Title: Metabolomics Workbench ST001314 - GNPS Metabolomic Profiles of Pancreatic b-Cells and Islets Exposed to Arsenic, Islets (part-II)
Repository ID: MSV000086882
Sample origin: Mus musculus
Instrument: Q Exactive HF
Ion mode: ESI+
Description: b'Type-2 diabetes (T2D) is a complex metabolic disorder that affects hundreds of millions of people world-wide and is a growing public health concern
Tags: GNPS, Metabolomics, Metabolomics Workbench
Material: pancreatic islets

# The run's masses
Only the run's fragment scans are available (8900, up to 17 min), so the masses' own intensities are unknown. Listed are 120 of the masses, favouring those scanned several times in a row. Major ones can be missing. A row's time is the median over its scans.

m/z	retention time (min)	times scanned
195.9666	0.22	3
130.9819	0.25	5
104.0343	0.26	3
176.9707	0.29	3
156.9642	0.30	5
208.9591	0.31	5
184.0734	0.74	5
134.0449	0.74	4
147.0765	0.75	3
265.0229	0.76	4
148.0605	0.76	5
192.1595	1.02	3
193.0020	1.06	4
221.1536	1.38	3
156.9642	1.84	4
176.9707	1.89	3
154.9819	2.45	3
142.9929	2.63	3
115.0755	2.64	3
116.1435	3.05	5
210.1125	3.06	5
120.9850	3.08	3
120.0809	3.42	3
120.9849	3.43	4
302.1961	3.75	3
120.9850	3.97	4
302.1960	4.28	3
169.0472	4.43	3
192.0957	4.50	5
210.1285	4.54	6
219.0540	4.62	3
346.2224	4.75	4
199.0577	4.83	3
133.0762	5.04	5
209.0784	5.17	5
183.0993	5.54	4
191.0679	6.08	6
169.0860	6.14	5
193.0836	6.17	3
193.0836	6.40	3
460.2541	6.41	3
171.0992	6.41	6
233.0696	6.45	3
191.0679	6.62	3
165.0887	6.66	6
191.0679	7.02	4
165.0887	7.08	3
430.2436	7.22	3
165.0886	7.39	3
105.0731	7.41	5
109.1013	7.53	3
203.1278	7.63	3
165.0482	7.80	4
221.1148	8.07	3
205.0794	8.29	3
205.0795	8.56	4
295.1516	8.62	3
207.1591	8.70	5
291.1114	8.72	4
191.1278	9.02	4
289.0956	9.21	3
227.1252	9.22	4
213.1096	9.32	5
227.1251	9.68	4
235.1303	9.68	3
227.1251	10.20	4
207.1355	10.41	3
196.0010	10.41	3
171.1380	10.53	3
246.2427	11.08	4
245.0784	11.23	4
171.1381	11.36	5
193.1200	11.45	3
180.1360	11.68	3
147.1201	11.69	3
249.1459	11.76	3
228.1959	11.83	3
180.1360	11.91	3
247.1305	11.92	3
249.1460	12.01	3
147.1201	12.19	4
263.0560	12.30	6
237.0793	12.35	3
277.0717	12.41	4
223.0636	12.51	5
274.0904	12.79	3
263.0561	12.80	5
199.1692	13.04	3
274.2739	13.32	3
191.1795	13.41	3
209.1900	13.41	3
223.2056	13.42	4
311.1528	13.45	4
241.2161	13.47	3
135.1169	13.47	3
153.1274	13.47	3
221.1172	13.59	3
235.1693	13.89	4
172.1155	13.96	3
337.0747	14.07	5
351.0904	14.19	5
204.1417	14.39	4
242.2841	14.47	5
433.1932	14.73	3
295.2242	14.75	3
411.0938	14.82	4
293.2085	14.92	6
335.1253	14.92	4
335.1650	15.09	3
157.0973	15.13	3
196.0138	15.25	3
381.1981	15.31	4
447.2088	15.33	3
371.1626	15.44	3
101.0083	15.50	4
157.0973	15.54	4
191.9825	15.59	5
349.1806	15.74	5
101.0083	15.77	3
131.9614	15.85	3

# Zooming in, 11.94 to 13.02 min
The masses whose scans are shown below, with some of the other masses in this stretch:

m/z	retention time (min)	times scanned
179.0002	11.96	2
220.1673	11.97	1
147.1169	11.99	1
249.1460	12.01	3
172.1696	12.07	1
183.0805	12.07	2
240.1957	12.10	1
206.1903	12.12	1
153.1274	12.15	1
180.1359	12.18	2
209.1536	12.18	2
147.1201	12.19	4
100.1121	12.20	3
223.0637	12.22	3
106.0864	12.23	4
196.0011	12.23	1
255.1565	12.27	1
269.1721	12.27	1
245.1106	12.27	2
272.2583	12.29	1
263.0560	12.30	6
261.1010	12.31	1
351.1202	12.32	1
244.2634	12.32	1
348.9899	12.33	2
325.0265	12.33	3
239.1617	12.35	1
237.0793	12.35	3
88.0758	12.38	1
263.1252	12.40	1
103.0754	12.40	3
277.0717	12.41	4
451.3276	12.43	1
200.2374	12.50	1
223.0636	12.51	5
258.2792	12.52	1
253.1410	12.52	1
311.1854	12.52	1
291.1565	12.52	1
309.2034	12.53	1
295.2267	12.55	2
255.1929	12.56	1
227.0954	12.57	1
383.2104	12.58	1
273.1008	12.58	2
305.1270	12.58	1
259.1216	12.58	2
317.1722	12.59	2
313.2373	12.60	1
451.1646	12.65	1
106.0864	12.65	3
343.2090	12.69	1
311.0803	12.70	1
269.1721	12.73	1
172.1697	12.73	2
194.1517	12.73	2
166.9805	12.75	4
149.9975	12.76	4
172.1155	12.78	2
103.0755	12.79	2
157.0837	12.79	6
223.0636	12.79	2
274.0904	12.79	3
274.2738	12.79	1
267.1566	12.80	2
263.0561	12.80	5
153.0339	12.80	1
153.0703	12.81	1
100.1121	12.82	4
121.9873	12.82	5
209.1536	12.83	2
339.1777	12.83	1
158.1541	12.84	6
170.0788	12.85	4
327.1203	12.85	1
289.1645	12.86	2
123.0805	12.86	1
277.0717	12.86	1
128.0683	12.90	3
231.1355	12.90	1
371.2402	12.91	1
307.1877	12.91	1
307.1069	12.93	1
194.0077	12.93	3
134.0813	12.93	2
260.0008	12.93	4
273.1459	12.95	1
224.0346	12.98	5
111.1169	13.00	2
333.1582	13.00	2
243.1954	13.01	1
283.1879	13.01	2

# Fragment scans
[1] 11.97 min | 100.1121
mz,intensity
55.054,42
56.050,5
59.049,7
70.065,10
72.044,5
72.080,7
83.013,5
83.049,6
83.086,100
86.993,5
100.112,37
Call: The ion is C6H14N+. Confidence 1.00. Likely class: Organonitrogen compounds.
Peaks: 100.112 = C6H14N+ (precursor) | 83.086 = C6H11+ (loss of NH3) | 72.080 = C4H10N+ (loss of C2H4) | 70.065 = C4H8N+ (loss of C2H6) | 56.050 = C3H6N+ (loss of C3H8) | 55.054 = C4H7+ (loss of C2H7N)

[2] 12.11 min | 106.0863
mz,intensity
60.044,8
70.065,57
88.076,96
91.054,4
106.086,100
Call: C4H11NO2, seen as [M+H]+; assigned to Diethanolamine, OCCNCCO. Confidence 0.92. Likely class: Organonitrogen compounds.
Ranked candidates for C4H11NO2 [M+H]+: Diethanolamine, OCCNCCO 0.92 | not listed 0.08
Peaks: 106.086 = C4H12NO2+ (precursor) | 88.076 = C4H10NO+ (loss of H2O) | 70.065 = C4H8N+ (loss of 2 H2O) | 60.044 = C2H6NO+ (loss of C2H6O)

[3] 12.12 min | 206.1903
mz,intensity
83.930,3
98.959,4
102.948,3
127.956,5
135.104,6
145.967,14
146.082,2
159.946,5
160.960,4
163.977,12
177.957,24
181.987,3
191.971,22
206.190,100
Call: Reads as inorganic or metal-containing ion. Confidence 0.80.

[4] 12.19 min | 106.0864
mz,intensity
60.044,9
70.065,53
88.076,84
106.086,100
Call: C4H11NO2, seen as [M+H]+; assigned to Diethanolamine, OCCNCCO. Confidence 0.92. Likely class: Organonitrogen compounds.
Ranked candidates for C4H11NO2 [M+H]+: Diethanolamine, OCCNCCO 0.92 | not listed 0.08
Peaks: 106.086 = C4H12NO2+ (precursor) | 88.076 = C4H10NO+ (loss of H2O) | 70.065 = C4H8N+ (loss of 2 H2O) | 60.044 = C2H6NO+ (loss of C2H6O)

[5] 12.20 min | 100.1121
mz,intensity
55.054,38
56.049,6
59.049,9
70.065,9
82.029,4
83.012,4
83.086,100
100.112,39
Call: The ion is C6H14N+. Confidence 1.00. Likely class: Organonitrogen compounds.
Peaks: 100.112 = C6H14N+ (precursor) | 83.086 = C6H11+ (loss of NH3) | 70.065 = C4H8N+ (loss of C2H6) | 56.049 = C3H6N+ (loss of C3H8) | 55.054 = C4H7+ (loss of C2H7N)

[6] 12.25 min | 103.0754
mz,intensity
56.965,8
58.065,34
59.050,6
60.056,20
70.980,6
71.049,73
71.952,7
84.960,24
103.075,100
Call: C5H11O2+; most likely C5H10O2 as [M+H]+. No structure assigned. Confidence 0.95.
Ranked candidates for C5H10O2 [M+H]+: Methyl isobutyrate, COC(=O)C(C)C 0.44 | Methyl butyrate, CCCC(=O)OC 0.09 | not listed 0.47
Peaks: 103.075 = C5H11O2+ (precursor) | 71.049 = C4H7O+ (loss of CH4O) | 59.050 = C3H7O+ (loss of C2H4O)

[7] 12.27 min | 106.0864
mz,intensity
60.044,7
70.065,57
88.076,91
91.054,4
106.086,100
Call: C4H11NO2, seen as [M+H]+; assigned to Diethanolamine, OCCNCCO. Confidence 0.92. Likely class: Organonitrogen compounds.
Ranked candidates for C4H11NO2 [M+H]+: Diethanolamine, OCCNCCO 0.92 | not listed 0.08
Peaks: 106.086 = C4H12NO2+ (precursor) | 88.076 = C4H10NO+ (loss of H2O) | 70.065 = C4H8N+ (loss of 2 H2O) | 60.044 = C2H6NO+ (loss of C2H6O)

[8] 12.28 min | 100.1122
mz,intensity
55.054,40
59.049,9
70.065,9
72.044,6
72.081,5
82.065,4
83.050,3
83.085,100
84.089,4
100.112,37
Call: The ion is C6H14N+. Confidence 1.00. Likely class: Organonitrogen compounds.
Peaks: 100.112 = C6H14N+ (precursor) | 83.085 = C6H11+ (loss of NH3) | 72.081 = C4H10N+ (loss of C2H4) | 70.065 = C4H8N+ (loss of C2H6) | 55.054 = C4H7+ (loss of C2H7N)

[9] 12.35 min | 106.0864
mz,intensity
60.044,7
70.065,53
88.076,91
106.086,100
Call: C4H11NO2, seen as [M+H]+; assigned to Diethanolamine, OCCNCCO. Confidence 0.92. Likely class: Organonitrogen compounds.
Ranked candidates for C4H11NO2 [M+H]+: Diethanolamine, OCCNCCO 0.92 | not listed 0.08
Peaks: 106.086 = C4H12NO2+ (precursor) | 88.076 = C4H10NO+ (loss of H2O) | 70.065 = C4H8N+ (loss of 2 H2O) | 60.044 = C2H6NO+ (loss of C2H6O)

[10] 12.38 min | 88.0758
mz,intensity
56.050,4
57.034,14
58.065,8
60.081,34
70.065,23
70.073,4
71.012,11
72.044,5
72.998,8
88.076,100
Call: The ion is C4H10NO+. Confidence 1.00.
Peaks: 88.076 = C4H10NO+ (precursor) | 72.044 = C3H6NO+ (loss of CH4) | 70.065 = C4H8N+ (loss of H2O) | 60.081 = C3H10N+ (loss of CO) | 58.065 = C3H8N+ (loss of CH2O) | 57.034 = C3H5O+ (loss of CH5N) | 56.050 = C3H6N+ (loss of CH4O)

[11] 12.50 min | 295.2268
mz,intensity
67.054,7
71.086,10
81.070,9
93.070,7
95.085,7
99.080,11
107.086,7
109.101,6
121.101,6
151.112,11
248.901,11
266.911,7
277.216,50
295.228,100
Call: The ion is C18H31O3+. Confidence 1.00.
Peaks: 295.228 = C18H31O3+ (precursor) | 277.216 = C18H29O2+ (loss of H2O) | 151.112 = C10H15O+ (loss of C8H16O2) | 121.101 = C9H13+ (loss of C9H18O3) | 109.101 = C8H13+ (loss of C10H18O3) | 107.086 = C8H11+ (loss of C10H20O3) | 99.080 = C6H11O+ (loss of C12H20O2) | 95.085 = C7H11+ | 93.070 = C7H9+ | 81.070 = C6H9+ | 71.086 = C5H11+ | 67.054 = C5H7+

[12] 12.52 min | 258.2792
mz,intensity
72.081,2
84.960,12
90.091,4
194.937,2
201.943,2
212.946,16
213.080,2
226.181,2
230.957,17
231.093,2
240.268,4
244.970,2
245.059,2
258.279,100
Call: Ion formula probably C16H36NO+. The call may need more than this one scan.

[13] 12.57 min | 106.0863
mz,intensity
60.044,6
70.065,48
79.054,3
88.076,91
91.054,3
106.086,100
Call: C4H11NO2, seen as [M+H]+; assigned to Diethanolamine, OCCNCCO. Confidence 0.92. Likely class: Organonitrogen compounds.
Ranked candidates for C4H11NO2 [M+H]+: Diethanolamine, OCCNCCO 0.92 | not listed 0.08
Peaks: 106.086 = C4H12NO2+ (precursor) | 88.076 = C4H10NO+ (loss of H2O) | 70.065 = C4H8N+ (loss of 2 H2O) | 60.044 = C2H6NO+ (loss of C2H6O)

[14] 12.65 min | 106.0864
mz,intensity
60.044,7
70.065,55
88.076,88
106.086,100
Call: C4H11NO2, seen as [M+H]+; assigned to Diethanolamine, OCCNCCO. Confidence 0.92. Likely class: Organonitrogen compounds.
Ranked candidates for C4H11NO2 [M+H]+: Diethanolamine, OCCNCCO 0.92 | not listed 0.08
Peaks: 106.086 = C4H12NO2+ (precursor) | 88.076 = C4H10NO+ (loss of H2O) | 70.065 = C4H8N+ (loss of 2 H2O) | 60.044 = C2H6NO+ (loss of C2H6O)

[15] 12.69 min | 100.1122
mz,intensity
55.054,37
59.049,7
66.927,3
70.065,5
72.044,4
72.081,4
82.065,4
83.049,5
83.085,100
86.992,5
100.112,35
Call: The ion is C6H14N+. Confidence 1.00. Likely class: Organonitrogen compounds.
Peaks: 100.112 = C6H14N+ (precursor) | 83.085 = C6H11+ (loss of NH3) | 70.065 = C4H8N+ (loss of C2H6) | 55.054 = C4H7+ (loss of C2H7N)

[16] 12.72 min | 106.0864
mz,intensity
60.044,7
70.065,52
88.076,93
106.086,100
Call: C4H11NO2, seen as [M+H]+; assigned to Diethanolamine, OCCNCCO. Confidence 0.92. Likely class: Organonitrogen compounds.
Ranked candidates for C4H11NO2 [M+H]+: Diethanolamine, OCCNCCO 0.92 | not listed 0.08
Peaks: 106.086 = C4H12NO2+ (precursor) | 88.076 = C4H10NO+ (loss of H2O) | 70.065 = C4H8N+ (loss of 2 H2O) | 60.044 = C2H6NO+ (loss of C2H6O)

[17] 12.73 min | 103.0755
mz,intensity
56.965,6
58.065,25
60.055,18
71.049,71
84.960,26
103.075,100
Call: C5H11O2+; most likely C5H10O2 as [M+H]+. No structure assigned. Confidence 0.94.
Ranked candidates for C5H10O2 [M+H]+: Methyl isobutyrate, COC(=O)C(C)C 0.44 | Methyl butyrate, CCCC(=O)OC 0.09 | not listed 0.47
Peaks: 103.075 = C5H11O2+ (precursor) | 71.049 = C4H7O+ (loss of CH4O)

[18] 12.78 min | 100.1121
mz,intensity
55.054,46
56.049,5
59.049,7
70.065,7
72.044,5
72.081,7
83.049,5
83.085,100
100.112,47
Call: The ion is C6H14N+. Confidence 1.00. Likely class: Organonitrogen compounds.
Peaks: 100.112 = C6H14N+ (precursor) | 83.085 = C6H11+ (loss of NH3) | 72.081 = C4H10N+ (loss of C2H4) | 70.065 = C4H8N+ (loss of C2H6) | 56.049 = C3H6N+ (loss of C3H8) | 55.054 = C4H7+ (loss of C2H7N)

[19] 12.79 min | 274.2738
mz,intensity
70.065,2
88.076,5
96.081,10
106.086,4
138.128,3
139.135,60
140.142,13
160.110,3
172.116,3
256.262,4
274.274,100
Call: The ion is C16H36NO2+. Confidence 1.00.
Peaks: 274.274 = C16H36NO2+ (precursor) | 256.262 = C16H34NO+ (loss of H2O)

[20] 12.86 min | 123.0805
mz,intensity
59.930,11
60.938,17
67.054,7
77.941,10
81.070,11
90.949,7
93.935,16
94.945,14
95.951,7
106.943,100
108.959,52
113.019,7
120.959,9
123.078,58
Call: C8H11O+; most likely C8H10O as [M+H]+. No structure assigned.

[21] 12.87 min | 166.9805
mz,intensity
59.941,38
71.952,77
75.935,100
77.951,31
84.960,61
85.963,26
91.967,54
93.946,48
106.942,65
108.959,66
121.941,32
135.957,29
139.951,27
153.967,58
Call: Reads as inorganic or metal-containing ion. Confidence 0.80.

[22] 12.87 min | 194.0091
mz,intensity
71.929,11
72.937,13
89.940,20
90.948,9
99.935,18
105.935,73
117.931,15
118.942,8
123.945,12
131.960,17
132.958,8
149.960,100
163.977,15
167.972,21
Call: Reads as inorganic or metal-containing ion. Confidence 0.80.

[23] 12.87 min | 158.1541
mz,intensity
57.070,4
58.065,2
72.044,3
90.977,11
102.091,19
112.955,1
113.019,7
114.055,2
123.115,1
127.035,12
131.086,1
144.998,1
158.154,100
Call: Ion formula probably C9H20NO+.

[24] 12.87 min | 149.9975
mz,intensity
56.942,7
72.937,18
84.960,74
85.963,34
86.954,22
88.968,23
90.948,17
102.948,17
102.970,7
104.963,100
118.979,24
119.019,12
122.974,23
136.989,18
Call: Reads as inorganic or metal-containing ion. Confidence 0.80.

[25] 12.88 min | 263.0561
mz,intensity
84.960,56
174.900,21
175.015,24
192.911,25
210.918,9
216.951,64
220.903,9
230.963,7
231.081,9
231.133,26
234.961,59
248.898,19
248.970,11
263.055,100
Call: Reads as inorganic or metal-containing ion. Confidence 0.80.

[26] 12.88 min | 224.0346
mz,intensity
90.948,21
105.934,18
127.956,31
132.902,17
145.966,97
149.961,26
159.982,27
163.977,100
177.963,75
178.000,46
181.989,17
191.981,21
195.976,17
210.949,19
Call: Reads as inorganic or metal-containing ion. Confidence 0.80.

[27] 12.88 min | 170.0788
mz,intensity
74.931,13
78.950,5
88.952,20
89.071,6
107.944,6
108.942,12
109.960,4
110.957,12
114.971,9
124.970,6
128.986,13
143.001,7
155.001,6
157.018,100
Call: Ion formula probably C6H13NNaO3+. This ion alone may not settle the call. Much of the strong signal is not assigned to this ion.

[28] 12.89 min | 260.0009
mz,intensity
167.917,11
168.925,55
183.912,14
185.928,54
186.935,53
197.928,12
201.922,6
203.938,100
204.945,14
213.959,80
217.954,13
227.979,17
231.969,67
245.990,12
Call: Reads as inorganic or metal-containing ion. Confidence 0.80.

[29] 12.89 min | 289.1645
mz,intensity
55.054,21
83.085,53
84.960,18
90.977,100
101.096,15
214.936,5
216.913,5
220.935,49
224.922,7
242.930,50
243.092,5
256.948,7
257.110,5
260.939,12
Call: The ion is C14H25O6+. A better scan would help confirm this. Much of the strong signal is not assigned to this ion.

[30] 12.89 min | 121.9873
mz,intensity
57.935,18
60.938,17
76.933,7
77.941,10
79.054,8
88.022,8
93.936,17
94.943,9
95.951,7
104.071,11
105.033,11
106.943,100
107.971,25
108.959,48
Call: Reads as inorganic or metal-containing ion. Confidence 0.80.

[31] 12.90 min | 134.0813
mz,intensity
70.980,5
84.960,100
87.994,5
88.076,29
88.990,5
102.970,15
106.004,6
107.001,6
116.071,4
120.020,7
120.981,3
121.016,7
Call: Ion formula probably C5H12NO3+. This ion alone may not settle the call. Much of the strong signal is not assigned to this ion.

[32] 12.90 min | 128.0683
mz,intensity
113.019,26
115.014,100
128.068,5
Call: The ion is C4H11NNaO2+. This ion alone may not settle the call. Much of the strong signal is not assigned to this ion.

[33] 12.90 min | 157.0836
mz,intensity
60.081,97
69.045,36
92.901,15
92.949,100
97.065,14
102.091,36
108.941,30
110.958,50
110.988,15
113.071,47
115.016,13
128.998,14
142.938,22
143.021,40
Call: Ion formula probably C6H14NaO3+. The call may need more than this one scan.

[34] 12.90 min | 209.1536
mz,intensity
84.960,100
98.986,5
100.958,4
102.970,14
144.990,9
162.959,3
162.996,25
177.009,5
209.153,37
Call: Ion formula probably C13H21O2+. The call may need more than this one scan. Much of the strong signal is not assigned to this ion.

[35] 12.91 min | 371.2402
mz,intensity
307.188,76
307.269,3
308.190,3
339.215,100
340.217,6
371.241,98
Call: Ion formula probably C18H36NaO6+.

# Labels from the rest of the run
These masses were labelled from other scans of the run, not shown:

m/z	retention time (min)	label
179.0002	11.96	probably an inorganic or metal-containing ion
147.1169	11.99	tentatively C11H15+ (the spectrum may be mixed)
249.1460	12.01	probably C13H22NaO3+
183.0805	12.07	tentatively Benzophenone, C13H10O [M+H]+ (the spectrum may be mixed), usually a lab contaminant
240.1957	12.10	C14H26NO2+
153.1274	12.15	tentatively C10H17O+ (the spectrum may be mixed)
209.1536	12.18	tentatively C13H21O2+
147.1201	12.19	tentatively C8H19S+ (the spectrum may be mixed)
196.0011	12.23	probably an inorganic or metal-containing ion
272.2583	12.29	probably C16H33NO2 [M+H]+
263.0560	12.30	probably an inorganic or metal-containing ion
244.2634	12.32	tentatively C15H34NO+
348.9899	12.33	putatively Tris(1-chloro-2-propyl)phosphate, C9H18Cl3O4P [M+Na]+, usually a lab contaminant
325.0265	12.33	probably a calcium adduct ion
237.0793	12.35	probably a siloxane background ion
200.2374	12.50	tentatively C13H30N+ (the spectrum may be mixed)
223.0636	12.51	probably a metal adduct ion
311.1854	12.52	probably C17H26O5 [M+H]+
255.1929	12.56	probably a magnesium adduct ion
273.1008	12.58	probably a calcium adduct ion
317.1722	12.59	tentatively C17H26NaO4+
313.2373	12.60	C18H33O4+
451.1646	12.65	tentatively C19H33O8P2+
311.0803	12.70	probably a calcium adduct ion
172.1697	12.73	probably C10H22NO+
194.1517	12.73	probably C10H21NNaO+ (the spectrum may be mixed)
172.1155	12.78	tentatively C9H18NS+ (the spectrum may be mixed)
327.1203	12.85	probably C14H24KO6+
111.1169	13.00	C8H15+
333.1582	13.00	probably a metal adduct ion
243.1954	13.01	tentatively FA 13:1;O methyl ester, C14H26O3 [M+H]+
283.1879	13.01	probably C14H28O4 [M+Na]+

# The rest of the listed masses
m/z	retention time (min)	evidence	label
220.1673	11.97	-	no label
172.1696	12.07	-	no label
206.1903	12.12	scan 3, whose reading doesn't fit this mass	no label
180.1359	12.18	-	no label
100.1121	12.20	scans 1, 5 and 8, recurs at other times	C6H14N+ (perhaps background, or a peak's tail)
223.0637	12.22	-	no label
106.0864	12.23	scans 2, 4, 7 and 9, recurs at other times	Diethanolamine, C4H11NO2 [M+H]+, usually a lab contaminant (perhaps background, or a peak's tail)
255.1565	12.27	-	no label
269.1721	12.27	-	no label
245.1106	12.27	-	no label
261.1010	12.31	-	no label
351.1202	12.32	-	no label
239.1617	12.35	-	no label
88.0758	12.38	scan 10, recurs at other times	C4H10NO+ (perhaps background, or a peak's tail)
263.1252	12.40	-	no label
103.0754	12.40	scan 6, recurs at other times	probably C5H10O2 [M+H]+ (perhaps background, or a peak's tail)
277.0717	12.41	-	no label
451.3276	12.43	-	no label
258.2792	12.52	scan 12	tentatively C16H36NO+
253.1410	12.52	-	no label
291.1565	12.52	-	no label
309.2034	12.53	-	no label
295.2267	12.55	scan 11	C18H31O3+
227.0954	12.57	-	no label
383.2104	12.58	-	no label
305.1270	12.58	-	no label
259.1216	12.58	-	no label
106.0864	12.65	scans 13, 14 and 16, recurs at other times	Diethanolamine, C4H11NO2 [M+H]+, usually a lab contaminant (perhaps background, or a peak's tail)
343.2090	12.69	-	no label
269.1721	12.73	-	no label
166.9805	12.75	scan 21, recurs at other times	probably an inorganic or metal-containing ion (perhaps background, or a peak's tail)
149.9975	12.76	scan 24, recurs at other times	probably an inorganic or metal-containing ion (perhaps background, or a peak's tail)
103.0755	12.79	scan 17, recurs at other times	probably C5H10O2 [M+H]+ (perhaps background, or a peak's tail)
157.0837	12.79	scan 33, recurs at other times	tentatively C6H14NaO3+ (perhaps background, or a peak's tail)
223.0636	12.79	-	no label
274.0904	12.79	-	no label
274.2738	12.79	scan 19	C16H36NO2+
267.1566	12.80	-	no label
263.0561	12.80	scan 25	probably an inorganic or metal-containing ion
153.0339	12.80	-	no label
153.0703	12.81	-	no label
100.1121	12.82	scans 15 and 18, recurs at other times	C6H14N+ (perhaps background, or a peak's tail)
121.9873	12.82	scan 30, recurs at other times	probably an inorganic or metal-containing ion (perhaps background, or a peak's tail)
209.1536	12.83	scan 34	tentatively C13H21O2+ (the spectrum may be mixed)
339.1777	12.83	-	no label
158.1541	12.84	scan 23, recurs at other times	tentatively C9H20NO+ (perhaps background, or a peak's tail)
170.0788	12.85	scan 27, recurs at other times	tentatively C6H13NNaO3+ (the spectrum may be mixed) (perhaps background, or a peak's tail)
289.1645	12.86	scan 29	probably C14H25O6+ (the spectrum may be mixed)
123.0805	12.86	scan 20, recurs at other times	probably C8H10O [M+H]+ (perhaps background, or a peak's tail)
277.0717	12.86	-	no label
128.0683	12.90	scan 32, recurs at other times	probably C4H11NNaO2+ (the spectrum may be mixed) (perhaps background, or a peak's tail)
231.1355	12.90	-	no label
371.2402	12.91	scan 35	tentatively C18H36NaO6+
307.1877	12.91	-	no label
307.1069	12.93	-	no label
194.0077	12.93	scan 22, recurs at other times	probably an inorganic or metal-containing ion (perhaps background, or a peak's tail)
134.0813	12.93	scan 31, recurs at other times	tentatively C5H12NO3+ (the spectrum may be mixed) (perhaps background, or a peak's tail)
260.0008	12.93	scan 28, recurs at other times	probably an inorganic or metal-containing ion (perhaps background, or a peak's tail)
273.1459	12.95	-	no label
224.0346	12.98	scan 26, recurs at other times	probably an inorganic or metal-containing ion (perhaps background, or a peak's tail)